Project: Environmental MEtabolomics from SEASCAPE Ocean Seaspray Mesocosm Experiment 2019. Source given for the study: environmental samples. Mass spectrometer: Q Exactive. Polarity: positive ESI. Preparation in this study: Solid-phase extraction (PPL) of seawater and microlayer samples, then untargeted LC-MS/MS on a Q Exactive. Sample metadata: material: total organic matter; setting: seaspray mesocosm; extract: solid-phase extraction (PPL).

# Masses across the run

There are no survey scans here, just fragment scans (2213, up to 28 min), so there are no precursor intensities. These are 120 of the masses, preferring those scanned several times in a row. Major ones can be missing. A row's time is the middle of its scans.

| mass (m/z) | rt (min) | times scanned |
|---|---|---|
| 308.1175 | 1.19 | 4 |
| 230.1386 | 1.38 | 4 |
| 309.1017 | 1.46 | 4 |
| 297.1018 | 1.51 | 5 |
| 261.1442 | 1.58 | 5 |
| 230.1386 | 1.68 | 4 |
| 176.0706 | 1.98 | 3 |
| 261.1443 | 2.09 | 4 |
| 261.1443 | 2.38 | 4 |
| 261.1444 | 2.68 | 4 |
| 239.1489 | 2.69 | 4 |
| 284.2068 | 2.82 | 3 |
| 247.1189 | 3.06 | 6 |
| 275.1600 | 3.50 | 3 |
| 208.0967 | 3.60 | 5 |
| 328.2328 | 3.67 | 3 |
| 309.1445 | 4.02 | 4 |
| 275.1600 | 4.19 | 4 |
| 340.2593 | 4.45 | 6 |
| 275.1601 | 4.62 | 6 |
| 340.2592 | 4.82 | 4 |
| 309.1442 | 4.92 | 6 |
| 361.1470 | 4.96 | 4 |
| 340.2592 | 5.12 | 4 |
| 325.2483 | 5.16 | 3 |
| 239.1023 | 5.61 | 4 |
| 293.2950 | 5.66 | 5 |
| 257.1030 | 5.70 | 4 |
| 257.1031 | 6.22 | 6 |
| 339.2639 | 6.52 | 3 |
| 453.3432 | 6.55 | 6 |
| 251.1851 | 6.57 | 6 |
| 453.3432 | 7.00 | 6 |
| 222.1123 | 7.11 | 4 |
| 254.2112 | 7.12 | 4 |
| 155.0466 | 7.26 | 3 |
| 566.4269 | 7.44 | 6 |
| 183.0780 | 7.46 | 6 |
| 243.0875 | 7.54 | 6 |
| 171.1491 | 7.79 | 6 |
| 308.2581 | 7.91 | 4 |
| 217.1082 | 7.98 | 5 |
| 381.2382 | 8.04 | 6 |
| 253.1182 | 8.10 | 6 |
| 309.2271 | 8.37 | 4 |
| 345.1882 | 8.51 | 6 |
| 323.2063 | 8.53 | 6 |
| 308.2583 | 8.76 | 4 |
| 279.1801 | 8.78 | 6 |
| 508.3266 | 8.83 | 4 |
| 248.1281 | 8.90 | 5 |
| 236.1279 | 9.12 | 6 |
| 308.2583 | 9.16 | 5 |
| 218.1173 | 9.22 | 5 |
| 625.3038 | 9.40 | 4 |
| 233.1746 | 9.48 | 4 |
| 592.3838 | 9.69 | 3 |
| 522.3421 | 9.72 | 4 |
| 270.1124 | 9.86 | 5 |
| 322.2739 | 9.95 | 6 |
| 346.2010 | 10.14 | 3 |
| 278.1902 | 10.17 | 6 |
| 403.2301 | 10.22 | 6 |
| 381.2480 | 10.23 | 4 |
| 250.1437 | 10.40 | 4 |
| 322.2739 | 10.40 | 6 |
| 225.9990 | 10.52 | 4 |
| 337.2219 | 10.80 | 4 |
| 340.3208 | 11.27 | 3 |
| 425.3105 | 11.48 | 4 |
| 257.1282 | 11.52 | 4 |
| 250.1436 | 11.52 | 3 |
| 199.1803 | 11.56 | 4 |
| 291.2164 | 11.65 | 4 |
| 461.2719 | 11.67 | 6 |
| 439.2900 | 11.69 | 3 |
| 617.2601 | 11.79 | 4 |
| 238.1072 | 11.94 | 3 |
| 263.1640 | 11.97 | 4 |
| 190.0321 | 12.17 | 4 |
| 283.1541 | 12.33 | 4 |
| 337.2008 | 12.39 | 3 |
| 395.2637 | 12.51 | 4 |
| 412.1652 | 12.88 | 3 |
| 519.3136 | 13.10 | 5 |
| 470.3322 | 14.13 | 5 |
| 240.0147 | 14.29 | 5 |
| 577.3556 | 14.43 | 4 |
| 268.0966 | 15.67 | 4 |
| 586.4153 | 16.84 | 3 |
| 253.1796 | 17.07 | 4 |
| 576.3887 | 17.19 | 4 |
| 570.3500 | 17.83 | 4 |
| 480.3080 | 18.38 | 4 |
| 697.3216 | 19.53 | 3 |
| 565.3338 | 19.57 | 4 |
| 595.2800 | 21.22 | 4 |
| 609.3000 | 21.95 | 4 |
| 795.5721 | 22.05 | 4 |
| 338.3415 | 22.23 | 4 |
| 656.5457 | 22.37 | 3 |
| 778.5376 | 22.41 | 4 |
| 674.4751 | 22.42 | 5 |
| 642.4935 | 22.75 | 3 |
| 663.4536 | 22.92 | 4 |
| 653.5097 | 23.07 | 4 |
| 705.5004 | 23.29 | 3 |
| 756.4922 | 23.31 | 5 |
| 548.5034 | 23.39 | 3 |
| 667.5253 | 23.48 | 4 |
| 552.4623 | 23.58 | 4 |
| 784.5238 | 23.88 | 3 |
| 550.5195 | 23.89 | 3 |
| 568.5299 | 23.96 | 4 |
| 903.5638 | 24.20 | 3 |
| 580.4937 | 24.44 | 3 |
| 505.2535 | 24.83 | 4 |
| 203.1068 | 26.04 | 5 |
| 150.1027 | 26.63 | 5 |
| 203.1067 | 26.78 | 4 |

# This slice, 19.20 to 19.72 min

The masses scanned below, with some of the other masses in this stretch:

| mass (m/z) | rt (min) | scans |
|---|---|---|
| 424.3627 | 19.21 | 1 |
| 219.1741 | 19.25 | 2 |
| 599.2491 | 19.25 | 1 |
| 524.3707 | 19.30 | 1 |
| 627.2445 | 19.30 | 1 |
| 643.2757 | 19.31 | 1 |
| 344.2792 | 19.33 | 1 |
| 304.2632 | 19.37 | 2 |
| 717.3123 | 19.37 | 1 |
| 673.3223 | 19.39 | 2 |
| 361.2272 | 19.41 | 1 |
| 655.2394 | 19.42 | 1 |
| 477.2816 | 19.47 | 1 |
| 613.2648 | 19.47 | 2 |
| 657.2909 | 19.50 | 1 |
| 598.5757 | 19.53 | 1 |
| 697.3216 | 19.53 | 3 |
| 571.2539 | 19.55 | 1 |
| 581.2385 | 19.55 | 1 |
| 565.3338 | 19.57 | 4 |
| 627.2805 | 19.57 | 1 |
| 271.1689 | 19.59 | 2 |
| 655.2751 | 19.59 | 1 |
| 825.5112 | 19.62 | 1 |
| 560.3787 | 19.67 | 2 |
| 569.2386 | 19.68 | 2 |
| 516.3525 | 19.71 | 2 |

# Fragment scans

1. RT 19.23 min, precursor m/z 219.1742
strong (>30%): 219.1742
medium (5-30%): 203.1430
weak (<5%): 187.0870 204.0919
The ion is C15H23O+. (p = 0.99).
Peaks:
203.1430 = C14H19O+
219.1742 = C15H23O+ (precursor)

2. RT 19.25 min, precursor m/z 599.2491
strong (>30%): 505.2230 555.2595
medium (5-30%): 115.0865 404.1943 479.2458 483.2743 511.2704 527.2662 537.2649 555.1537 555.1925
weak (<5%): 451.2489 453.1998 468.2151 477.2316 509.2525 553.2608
Ion C33H35N4O7+, likely [M+H]+ of C33H34N4O7; structure open. (p = 0.91). Class: Tetrapyrroles and derivatives.
Peaks:
115.0865 = C5H11N2O+
479.2458 = C32H33NO3+•
483.2743 = C30H35N4O2+
511.2704 = C31H35N4O3+
527.2662 = C31H35N4O4+
555.2595 = C32H35N4O5+

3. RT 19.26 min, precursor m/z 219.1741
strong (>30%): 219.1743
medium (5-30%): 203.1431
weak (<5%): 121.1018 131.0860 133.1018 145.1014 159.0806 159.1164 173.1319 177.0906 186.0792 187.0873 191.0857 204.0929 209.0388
The ion is C15H23O+. (p = 0.96).
Peaks:
121.1018 = C9H13+
131.0860 = C10H11+
133.1018 = C10H13+
145.1014 = C11H13+
159.1164 = C12H15+
173.1319 = C13H17+
203.1431 = C14H19O+
219.1743 = C15H23O+ (precursor)

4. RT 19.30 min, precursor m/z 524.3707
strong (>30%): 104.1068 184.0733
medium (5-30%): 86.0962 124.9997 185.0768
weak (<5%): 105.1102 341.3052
Fragments are those of a lysophosphatidylcholine. Mass fits LPC 18:0, C26H54NO7P, as [M+H]+.
Peaks:
86.0962 = C5H12N+
104.1068 = C5H14NO+
124.9997 = C2H6O4P+
184.0733 = C5H15NO4P+

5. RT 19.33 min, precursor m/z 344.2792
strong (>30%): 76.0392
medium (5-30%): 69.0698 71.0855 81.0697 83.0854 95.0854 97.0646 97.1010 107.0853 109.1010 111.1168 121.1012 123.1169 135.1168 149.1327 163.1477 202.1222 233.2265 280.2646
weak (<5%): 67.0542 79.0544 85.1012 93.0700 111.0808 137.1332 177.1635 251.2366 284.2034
The ion is C19H38NO4+. (p = 1.00). Class: Carboxylic acids and derivatives.
Peaks:
67.0542 = C5H7+
69.0698 = C5H9+
71.0855 = C5H11+
76.0392 = C2H6NO2+
81.0697 = C6H9+
83.0854 = C6H11+
93.0700 = C7H9+
95.0854 = C7H11+
97.0646 = C6H9O+
97.1010 = C7H13+
107.0853 = C8H11+
109.1010 = C8H13+
111.1168 = C8H15+
121.1012 = C9H13+
123.1169 = C9H15+
135.1168 = C10H15+
149.1327 = C11H17+
163.1477 = C12H19+
233.2265 = C17H29+
251.2366 = C17H31O+

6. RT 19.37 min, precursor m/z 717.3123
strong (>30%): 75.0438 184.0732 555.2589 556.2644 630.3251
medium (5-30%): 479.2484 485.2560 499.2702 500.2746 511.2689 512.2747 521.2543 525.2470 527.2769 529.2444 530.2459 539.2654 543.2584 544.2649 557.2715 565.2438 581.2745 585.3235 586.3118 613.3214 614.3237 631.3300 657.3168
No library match. Ranked ion formulas (unconfirmed): C39H49N4O5S2+ 0.25. Neutral losses: C6H10O5 to 555.2589. By mass alone: 75.0438 C3H7O2+.

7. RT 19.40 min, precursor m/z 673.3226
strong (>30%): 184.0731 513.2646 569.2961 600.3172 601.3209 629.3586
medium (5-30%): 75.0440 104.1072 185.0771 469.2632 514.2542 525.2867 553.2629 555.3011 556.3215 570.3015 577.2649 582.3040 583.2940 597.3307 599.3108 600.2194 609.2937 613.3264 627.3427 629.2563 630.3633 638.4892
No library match. Formula: undetermined. By mass alone: 104.1072 C5H14NO+, 75.0440 C3H7O2+.

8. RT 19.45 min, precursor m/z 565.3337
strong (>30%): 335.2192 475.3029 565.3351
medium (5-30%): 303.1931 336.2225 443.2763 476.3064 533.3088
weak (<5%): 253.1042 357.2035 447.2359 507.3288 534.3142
Ion C29H50NaO9+, likely [M+Na]+ of C29H50O9; structure open. (p = 0.98).
Peaks:
253.1042 = C11H18NaO5+
303.1931 = C17H28NaO3+
335.2192 = C18H32NaO4+
443.2763 = C25H40NaO5+
447.2359 = C23H36NaO7+
475.3029 = C26H44NaO6+
507.3288 = C27H48NaO7+
533.3088 = C28H46NaO8+
565.3351 = C29H50NaO9+ (precursor)

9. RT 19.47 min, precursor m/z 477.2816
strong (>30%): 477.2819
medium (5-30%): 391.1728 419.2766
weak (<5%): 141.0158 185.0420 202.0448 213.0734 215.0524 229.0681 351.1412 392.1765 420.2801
Ion C25H42NaO7+, likely [M+Na]+ of C25H42O7; structure open. (p = 0.88). Class: Benzene and substituted derivatives.
Peaks:
141.0158 = C4H6NaO4+
185.0420 = C6H10NaO5+
213.0734 = C8H14NaO5+
215.0524 = C7H12NaO6+
229.0681 = C8H14NaO6+
351.1412 = C16H24NaO7+
391.1728 = C19H28NaO7+
419.2766 = C23H40NaO5+
477.2819 = C25H42NaO7+ (precursor)

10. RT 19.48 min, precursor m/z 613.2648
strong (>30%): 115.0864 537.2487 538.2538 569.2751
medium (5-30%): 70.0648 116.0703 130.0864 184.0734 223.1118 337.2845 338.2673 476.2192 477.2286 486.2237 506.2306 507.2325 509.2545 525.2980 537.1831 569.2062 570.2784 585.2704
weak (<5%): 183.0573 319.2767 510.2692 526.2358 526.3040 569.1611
Best ion formula, uncertain: C34H37N4O7+. (p = 0.51).
Peaks:
70.0648 = C4H8N+
115.0864 = C5H11N2O+
116.0703 = C5H10NO2+
130.0864 = C6H12NO2+
223.1118 = C16H15O+
477.2286 = C30H29N4O2+
486.2237 = C25H32N3O7+
537.2487 = C32H33N4O4+
569.2751 = C33H37N4O5+
585.2704 = C33H37N4O6+

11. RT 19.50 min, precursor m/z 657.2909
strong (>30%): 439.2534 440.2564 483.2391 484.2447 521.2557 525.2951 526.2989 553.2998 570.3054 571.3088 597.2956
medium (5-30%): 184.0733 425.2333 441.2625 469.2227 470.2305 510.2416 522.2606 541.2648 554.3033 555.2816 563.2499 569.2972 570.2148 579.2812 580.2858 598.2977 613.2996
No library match. Formula: undetermined.

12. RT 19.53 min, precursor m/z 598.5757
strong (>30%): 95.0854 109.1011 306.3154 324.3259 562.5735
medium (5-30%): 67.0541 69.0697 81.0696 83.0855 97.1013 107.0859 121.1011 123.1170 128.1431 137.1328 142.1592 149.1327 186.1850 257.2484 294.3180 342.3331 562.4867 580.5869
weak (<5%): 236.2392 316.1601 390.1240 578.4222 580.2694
Likely the lipid Cer 37:0;O3 (C37H75NO4, [M+H]+). (p = 0.71).
Peaks:
67.0541 = C5H7+
69.0697 = C5H9+
81.0696 = C6H9+
83.0855 = C6H11+
95.0854 = C7H11+
97.1013 = C7H13+
107.0859 = C8H11+
109.1011 = C8H13+
121.1011 = C9H13+
123.1170 = C9H15+
128.1431 = C8H18N+
137.1328 = C10H17+
142.1592 = C9H20N+
149.1327 = C11H17+
186.1850 = C11H24NO+
257.2484 = C16H33O2+
306.3154 = C21H40N+
324.3259 = C21H42NO+

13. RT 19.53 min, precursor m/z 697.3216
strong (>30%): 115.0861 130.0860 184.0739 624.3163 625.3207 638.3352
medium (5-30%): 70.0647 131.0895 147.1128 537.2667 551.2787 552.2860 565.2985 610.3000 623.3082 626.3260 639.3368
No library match. Formula: undetermined. By mass alone: 147.1128 C6H15N2O2+, 130.0860 C6H12NO2+, 115.0861 C5H11N2O+, 70.0647 C4H8N+.

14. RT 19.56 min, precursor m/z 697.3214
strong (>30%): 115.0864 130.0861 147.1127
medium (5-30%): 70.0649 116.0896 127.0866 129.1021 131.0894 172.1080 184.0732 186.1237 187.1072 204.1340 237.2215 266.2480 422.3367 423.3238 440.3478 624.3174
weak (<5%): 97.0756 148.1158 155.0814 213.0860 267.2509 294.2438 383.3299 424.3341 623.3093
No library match. Formula: undetermined. By mass alone: 172.1080 C7H14N3O2+, 147.1127 C6H15N2O2+, 130.0861 C6H12NO2+, 129.1021 C6H13N2O+, 127.0866 C6H11N2O+, 115.0864 C5H11N2O+, 70.0649 C4H8N+.

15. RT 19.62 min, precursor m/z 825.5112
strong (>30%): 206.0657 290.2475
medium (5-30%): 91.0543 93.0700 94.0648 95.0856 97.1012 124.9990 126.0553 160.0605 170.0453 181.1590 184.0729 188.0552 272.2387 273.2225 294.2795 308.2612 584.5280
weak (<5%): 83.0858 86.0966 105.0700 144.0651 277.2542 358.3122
Ion C44H69N6O9+, likely [M+H]+ of C44H68N6O9; structure open. This ion alone may not settle the call. (p = 0.72).
Peaks:
83.0858 = C6H11+
86.0966 = C5H12N+
91.0543 = C7H7+
93.0700 = C7H9+
94.0648 = C6H8N+
95.0856 = C7H11+
97.1012 = C7H13+
105.0700 = C8H9+
124.9990 = C4HN2O3+
126.0553 = C6H8NO2+
144.0651 = C6H10NO3+
160.0605 = C6H10NO4+
181.1590 = C12H21O+
188.0552 = C7H10NO5+
206.0657 = C7H12NO6+
290.2475 = C19H32NO+
294.2795 = C19H36NO+

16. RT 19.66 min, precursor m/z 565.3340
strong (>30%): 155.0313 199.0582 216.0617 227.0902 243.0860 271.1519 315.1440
Ion C29H50NaO9+, likely [M+Na]+ of C29H50O9; structure open. This scan alone may not settle the call. (p = 0.85).
Peaks:
155.0313 = C5H8NaO4+
199.0582 = C7H12NaO5+
243.0860 = C11H15O6+
271.1519 = C12H24NaO5+
315.1440 = C15H23O7+

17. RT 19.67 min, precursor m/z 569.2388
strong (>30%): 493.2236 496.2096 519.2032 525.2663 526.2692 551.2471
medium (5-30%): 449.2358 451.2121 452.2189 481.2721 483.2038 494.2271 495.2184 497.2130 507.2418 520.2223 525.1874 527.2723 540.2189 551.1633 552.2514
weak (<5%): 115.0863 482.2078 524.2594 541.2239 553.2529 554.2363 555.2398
The ion is C32H33N4O6+. This scan alone may not settle the call.

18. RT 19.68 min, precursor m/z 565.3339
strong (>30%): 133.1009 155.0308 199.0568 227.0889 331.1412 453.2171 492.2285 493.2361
Ion C29H50NaO9+, likely [M+Na]+ of C29H50O9; structure open. (p = 0.93). Class: Benzene and substituted derivatives. This ion alone may not settle the call.
Peaks:
133.1009 = C10H13+
155.0308 = C5H8NaO4+
199.0568 = C7H12NaO5+
227.0889 = C9H16NaO5+

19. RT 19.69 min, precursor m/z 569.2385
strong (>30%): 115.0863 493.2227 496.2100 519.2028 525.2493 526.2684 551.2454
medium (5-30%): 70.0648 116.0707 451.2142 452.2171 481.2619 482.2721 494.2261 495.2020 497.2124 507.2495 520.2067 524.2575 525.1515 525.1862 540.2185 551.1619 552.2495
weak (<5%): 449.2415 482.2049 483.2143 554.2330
Ion C32H33N4O6+, likely [M+H]+ of C32H32N4O6; structure open. (p = 0.84). Class: Tetrapyrroles and derivatives.
Peaks:
70.0648 = C4H8N+
115.0863 = C5H11N2O+
116.0707 = C5H10NO2+
493.2227 = C30H29N4O3+
495.2020 = C29H27N4O4+
496.2100 = C29H28N4O4+•
519.2028 = C31H27N4O4+
525.2493 = C31H33N4O4+

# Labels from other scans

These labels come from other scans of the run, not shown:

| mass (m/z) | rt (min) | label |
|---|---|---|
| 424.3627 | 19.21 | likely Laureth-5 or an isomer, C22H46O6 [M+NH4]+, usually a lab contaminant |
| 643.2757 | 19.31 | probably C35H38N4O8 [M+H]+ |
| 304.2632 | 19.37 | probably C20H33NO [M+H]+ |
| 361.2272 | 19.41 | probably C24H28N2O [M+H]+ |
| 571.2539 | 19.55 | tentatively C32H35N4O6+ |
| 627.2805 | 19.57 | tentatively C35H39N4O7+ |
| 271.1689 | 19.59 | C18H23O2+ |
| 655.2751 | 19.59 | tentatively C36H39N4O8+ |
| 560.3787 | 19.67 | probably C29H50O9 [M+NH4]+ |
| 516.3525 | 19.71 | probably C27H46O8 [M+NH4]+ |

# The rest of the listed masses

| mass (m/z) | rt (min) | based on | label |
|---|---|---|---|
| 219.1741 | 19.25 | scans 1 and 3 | C15H23O+ |
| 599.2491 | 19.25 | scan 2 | probably C33H34N4O7 [M+H]+ |
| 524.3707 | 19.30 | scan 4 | LPC 18:0, C26H54NO7P [M+H]+ |
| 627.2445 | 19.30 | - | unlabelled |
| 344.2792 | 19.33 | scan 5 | C19H38NO4+ |
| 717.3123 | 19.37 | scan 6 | unlabelled |
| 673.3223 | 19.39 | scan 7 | unlabelled |
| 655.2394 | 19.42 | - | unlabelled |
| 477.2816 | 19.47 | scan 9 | probably C25H42O7 [M+Na]+ |
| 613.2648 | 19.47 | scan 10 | tentatively C34H37N4O7+ |
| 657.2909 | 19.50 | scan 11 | unlabelled |
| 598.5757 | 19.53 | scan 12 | likely Cer 37:0;O3, C37H75NO4 [M+H]+ |
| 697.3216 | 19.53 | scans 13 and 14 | unlabelled |
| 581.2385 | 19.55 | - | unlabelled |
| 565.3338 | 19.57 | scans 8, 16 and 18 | probably C29H50O9 [M+Na]+ |
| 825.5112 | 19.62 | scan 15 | probably C44H68N6O9 [M+H]+ |
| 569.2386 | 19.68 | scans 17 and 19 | probably C32H32N4O6 [M+H]+ |